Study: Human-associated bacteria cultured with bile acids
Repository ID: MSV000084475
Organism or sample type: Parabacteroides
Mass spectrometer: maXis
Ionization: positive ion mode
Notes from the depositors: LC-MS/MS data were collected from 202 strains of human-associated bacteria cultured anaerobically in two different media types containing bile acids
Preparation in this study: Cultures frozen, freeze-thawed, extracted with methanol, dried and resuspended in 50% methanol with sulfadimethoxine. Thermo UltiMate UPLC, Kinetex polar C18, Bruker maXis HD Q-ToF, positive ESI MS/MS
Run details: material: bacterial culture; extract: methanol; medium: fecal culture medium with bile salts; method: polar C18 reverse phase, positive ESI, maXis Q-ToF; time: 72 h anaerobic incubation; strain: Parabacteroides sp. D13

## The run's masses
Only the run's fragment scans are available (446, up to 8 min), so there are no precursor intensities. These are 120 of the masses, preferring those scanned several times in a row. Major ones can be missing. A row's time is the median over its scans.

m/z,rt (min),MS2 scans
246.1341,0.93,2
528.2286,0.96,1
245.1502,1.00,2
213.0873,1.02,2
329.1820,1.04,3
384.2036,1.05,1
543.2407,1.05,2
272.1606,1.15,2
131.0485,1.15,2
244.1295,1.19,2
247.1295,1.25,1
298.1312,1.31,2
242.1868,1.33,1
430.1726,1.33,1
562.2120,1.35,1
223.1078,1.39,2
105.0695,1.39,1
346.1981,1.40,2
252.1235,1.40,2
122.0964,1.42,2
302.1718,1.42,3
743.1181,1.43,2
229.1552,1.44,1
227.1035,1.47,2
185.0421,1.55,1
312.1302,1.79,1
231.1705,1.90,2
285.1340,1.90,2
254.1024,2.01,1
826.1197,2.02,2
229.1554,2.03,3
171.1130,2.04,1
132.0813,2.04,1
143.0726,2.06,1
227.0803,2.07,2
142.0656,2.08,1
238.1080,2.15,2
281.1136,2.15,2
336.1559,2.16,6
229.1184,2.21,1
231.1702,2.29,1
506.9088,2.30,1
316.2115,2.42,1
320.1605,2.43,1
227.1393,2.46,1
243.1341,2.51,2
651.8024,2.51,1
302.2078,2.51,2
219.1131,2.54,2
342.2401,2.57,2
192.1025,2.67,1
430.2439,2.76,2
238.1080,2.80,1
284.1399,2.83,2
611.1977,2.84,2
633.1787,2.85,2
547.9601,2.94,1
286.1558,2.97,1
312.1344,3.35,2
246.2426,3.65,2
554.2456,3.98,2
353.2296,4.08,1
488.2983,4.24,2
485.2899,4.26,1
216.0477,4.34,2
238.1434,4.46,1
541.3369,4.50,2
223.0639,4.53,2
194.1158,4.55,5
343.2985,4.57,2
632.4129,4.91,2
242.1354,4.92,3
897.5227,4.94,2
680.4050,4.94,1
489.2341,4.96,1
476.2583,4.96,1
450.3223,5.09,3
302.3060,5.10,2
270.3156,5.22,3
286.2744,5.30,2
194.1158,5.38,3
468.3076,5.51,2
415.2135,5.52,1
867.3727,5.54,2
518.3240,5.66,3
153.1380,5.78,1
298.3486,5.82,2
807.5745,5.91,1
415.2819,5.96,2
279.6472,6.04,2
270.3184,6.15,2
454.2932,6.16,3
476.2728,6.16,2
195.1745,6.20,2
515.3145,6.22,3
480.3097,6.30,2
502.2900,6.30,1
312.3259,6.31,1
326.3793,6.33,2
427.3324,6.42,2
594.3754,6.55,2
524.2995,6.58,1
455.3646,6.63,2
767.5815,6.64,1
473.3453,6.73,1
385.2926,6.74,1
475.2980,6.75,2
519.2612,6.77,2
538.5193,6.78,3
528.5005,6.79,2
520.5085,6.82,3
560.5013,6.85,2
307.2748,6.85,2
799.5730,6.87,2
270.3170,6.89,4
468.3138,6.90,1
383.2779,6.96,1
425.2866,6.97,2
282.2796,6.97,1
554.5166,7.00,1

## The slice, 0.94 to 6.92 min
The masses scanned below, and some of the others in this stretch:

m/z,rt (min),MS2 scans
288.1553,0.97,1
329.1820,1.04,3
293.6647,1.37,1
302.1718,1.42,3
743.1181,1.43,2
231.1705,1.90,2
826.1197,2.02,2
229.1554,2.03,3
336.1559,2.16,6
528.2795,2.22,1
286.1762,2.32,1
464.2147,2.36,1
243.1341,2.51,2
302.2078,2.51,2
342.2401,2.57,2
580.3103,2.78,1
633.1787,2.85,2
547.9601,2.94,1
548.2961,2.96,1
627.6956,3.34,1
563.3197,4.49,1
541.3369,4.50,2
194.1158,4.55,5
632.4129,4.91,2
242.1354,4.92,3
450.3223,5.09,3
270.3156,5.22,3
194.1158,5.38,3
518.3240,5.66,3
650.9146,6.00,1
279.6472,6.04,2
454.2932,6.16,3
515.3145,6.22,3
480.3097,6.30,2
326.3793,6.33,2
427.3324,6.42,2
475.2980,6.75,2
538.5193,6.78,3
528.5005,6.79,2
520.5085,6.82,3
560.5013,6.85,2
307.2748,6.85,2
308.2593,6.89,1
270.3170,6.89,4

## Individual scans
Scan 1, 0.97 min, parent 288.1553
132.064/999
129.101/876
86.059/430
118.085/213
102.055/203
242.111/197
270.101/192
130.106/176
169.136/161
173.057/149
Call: Ion formula probably C12H22N3O5+. A better scan would help confirm this.

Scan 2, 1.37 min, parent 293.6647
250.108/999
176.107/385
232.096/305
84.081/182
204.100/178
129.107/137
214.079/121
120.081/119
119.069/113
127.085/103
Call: Small ions: 84.081 C5H10N+. Formula: undetermined. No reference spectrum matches.

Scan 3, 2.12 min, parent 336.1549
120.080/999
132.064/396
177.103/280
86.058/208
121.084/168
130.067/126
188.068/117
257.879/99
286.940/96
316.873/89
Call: Likely formula C16H21N3O5 ([M+H]+, ion C16H22N3O5+).
Possible structures for C16H21N3O5 [M+H]+ (probability):
NC(Cc1ccccc1)C(=O)NCC(=O)N1CC(O)CC1C(=O)O (in silico) 0.11
NCC(=O)NC(Cc1ccccc1)C(=O)N1CC(O)CC1C(=O)O (in silico) 0.03
other 0.86
Peaks:
m/z 177.103 C10H13N2O+
m/z 120.080 C8H10N+

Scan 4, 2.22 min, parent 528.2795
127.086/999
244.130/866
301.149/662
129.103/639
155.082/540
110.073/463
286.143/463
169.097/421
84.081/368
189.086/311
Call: Small ions: 129.103 C6H13N2O+, 84.081 C5H10N+. Formula: undetermined. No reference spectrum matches.

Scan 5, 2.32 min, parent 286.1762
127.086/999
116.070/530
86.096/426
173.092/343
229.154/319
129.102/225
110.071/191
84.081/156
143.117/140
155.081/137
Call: Likely formula C13H23N3O4 ([M+H]+, ion C13H24N3O4+). A better scan would help confirm this.
Possible structures for C13H23N3O4 [M+H]+ (probability):
CC(C)CC(N)C(=O)NCC(=O)N1CCCC1C(=O)O 0.19
Ile-Gly-Pro, CCC(C)C(N)C(=O)NCC(=O)N1CCCC1C(=O)O 0.05
other 0.76
Peaks:
m/z 229.154 C11H21N2O3+ (C2H3NO lost)
m/z 173.092 C7H13N2O3+
m/z 155.081 C7H11N2O2+
m/z 143.117 C7H15N2O+
m/z 129.102 C6H13N2O+
m/z 127.086 C6H11N2O+
m/z 116.070 C5H10NO2+
m/z 110.071 C5H8N3+
m/z 86.096 C5H12N+
m/z 84.081 C5H10N+

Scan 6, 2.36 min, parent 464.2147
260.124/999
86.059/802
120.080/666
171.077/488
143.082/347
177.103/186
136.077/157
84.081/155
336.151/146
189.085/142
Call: Likely formula C21H29N5O7 ([M+H]+, ion C21H30N5O7+). Class: Carboxylic acids and derivatives. A better scan would help confirm this.
Possible structures for C21H29N5O7 [M+H]+ (probability):
CC(NC(=O)CNC(=O)C1CC(O)CN1C(=O)C(Cc1ccccc1)NC(=O)CN)C(=O)O (in silico) 0.16
other 0.84
Peaks:
m/z 336.151 C11H22N5O7+
m/z 260.124 C10H18N3O5+
m/z 177.103 C10H13N2O+
m/z 171.077 C7H11N2O3+
m/z 143.082 C6H11N2O2+
m/z 120.080 C8H10N+
m/z 86.059 C4H8NO+
m/z 84.081 C5H10N+

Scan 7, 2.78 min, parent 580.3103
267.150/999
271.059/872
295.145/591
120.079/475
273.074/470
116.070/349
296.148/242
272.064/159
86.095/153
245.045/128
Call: Ion formula probably C29H43N5NaO6+. This ion alone may not settle the call.
Peaks:
m/z 267.150 C17H19N2O+
m/z 120.079 C6H11NNa+
m/z 116.070 C5H10NO2+

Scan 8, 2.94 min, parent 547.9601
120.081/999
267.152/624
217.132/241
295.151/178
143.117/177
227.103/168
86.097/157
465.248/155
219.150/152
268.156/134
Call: Small ions: 120.081 C8H10N+, 86.097 C5H12N+. Formula: undetermined. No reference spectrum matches.

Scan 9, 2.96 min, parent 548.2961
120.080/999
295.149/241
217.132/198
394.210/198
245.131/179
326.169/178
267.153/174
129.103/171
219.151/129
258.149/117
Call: Small ions: 129.103 C6H13N2O+, 120.080 C8H10N+. Formula: undetermined. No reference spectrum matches.

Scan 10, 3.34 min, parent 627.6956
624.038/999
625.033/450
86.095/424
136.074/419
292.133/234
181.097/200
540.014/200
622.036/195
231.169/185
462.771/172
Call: Formula: undetermined. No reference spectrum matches.

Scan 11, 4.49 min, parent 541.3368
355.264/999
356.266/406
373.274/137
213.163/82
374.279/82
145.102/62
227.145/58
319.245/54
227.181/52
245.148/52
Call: Likely formula C29H48O9 ([M+H]+, ion C29H49O9+). Some main peaks are unassigned, so the spectrum may be mixed.

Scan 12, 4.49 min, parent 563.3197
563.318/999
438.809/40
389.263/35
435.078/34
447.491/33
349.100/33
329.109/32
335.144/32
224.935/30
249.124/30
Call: Comes out with scan 11, and together they fit one molecule, C29H48O9, as [M+H]+ there and [M+Na]+ here. That would make the ion C29H48NaO9+.

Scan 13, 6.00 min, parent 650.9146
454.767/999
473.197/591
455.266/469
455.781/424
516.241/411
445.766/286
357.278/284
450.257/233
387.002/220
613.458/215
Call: Formula: undetermined. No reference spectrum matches.

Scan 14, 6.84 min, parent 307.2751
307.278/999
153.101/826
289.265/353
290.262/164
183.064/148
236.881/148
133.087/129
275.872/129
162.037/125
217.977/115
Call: Losses from the precursor: H2O to 289.265. Ranked ion formulas (unconfirmed): C19H35N2O+ 0.79. Top candidate: [M+H]+ of C19H34N2O. If C19H35N2O+: fragments: 289.265 C19H33N2+, 153.101 C8H13N2O+. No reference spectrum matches.

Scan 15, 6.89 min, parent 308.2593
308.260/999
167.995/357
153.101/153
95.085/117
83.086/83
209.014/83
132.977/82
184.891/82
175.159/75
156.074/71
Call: Ion formula probably C19H34NO2+.

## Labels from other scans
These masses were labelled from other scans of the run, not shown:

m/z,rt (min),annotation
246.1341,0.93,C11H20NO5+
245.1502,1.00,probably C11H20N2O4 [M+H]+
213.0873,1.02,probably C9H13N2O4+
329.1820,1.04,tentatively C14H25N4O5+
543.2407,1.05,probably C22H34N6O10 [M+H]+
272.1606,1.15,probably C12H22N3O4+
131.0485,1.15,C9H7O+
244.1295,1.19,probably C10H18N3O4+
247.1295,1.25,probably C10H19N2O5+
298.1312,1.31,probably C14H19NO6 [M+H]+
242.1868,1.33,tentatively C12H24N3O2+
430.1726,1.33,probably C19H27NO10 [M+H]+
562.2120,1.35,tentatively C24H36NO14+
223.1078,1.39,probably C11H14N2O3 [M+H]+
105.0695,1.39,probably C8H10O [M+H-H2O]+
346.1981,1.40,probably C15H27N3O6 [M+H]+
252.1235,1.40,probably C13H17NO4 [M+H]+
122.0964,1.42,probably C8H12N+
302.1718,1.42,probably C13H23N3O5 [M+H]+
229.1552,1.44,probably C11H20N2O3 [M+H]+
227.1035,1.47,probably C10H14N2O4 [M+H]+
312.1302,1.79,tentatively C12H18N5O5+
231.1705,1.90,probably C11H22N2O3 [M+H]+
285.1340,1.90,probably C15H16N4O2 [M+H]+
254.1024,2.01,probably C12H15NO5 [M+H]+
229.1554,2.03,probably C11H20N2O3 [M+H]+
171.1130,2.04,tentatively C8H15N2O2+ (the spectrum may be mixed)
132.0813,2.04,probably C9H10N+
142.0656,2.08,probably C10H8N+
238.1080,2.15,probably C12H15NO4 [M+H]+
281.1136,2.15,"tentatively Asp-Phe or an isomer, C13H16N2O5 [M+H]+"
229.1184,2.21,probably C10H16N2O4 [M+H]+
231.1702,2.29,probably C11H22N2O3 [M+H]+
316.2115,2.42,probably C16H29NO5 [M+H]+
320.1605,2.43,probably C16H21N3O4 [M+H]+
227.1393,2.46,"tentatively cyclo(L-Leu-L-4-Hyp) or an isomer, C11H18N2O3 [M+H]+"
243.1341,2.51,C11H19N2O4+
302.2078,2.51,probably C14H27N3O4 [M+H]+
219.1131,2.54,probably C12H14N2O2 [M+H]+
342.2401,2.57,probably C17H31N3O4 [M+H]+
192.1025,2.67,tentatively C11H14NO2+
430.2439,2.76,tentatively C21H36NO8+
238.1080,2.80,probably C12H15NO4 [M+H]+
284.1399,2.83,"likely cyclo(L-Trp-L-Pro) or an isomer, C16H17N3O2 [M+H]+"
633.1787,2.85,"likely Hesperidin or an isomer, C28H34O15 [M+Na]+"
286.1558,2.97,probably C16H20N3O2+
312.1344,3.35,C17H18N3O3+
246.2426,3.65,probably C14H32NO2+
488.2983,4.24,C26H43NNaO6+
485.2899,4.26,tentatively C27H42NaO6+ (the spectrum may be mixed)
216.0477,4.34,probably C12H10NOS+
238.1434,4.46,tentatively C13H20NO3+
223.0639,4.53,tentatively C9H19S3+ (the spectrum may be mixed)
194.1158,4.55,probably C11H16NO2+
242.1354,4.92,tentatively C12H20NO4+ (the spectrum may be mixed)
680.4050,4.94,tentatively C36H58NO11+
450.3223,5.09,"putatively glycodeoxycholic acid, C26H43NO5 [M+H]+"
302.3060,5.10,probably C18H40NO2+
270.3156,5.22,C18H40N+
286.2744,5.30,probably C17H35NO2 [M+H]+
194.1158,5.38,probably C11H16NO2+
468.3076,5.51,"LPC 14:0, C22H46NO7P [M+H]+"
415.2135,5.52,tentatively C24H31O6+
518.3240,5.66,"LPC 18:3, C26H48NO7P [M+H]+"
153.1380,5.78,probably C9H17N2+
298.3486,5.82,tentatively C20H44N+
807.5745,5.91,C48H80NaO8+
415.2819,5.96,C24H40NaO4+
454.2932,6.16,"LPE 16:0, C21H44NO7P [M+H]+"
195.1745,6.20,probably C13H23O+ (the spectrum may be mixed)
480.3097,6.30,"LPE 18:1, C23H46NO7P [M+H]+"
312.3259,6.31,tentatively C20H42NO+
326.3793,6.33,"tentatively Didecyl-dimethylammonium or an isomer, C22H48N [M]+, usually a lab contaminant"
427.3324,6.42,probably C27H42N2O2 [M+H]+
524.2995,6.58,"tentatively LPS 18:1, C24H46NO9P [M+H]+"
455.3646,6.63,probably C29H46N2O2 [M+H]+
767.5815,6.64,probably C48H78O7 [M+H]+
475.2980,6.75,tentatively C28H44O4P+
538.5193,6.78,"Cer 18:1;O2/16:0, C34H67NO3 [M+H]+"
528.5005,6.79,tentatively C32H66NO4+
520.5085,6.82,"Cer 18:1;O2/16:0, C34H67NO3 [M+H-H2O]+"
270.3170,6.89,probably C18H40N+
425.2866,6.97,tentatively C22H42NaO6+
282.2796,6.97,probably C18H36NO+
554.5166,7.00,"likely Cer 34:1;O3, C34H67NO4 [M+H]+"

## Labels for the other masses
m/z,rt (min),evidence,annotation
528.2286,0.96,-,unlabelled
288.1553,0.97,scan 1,tentatively C12H22N3O5+
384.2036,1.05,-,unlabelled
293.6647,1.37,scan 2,unlabelled
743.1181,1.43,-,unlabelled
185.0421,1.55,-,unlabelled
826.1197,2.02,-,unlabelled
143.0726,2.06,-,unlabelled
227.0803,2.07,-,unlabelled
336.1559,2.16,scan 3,probably C16H21N3O5 [M+H]+
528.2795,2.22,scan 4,unlabelled
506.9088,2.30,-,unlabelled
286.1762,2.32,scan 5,probably C13H23N3O4 [M+H]+
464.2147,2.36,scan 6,probably C21H29N5O7 [M+H]+
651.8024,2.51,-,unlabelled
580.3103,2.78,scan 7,tentatively C29H43N5NaO6+
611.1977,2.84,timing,probably [M+H]+ of the molecule that gives 633.1787 (likely Hesperidin or an isomer)
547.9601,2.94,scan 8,unlabelled
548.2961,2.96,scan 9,unlabelled
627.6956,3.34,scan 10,unlabelled
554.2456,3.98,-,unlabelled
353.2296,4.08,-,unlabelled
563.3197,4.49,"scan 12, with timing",probably [M+Na]+ of the molecule that gives 541.3369 (C29H48O9)
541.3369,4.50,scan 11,probably C29H48O9 [M+H]+ (the spectrum may be mixed)
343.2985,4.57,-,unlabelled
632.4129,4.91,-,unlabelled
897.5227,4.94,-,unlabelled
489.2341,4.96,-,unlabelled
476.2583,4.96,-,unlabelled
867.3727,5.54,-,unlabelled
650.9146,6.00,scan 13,unlabelled
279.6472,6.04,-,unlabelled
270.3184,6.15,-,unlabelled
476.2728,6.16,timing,probably [M+Na]+ of the molecule that gives 454.2932 (LPE 16:0)
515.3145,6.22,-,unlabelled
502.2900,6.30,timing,probably [M+Na]+ of the molecule that gives 480.3097 (LPE 18:1)
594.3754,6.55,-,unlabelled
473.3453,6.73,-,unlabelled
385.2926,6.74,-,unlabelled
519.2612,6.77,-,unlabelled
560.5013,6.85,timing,probably [M+Na]+ of the molecule that gives 538.5193 (Cer 18:1;O2/16:0)
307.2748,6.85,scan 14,unlabelled
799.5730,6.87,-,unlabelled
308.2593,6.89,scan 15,tentatively C19H34NO2+
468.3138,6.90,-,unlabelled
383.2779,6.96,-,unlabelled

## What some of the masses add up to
- At 2.85 min, 2 masses probably come from one molecule, likely Hesperidin or an isomer (C28H34O15): 633.1787 [M+Na]+ and 611.1977 [M+H]+.
- At 4.50 min, 2 masses probably come from one molecule, C29H48O9: 541.3369 [M+H]+ and 563.3197 [M+Na]+.
- At 6.16 min, 2 masses probably come from one molecule, LPE 16:0 (C21H44NO7P): 454.2932 [M+H]+ and 476.2728 [M+Na]+.
- At 6.30 min, 2 masses probably come from one molecule, LPE 18:1 (C23H46NO7P): 480.3097 [M+H]+ and 502.2900 [M+Na]+.
- At 6.78 min, 2 masses probably come from one molecule, Cer 18:1;O2/16:0 (C34H67NO3): 538.5193 [M+H]+ and 560.5013 [M+Na]+.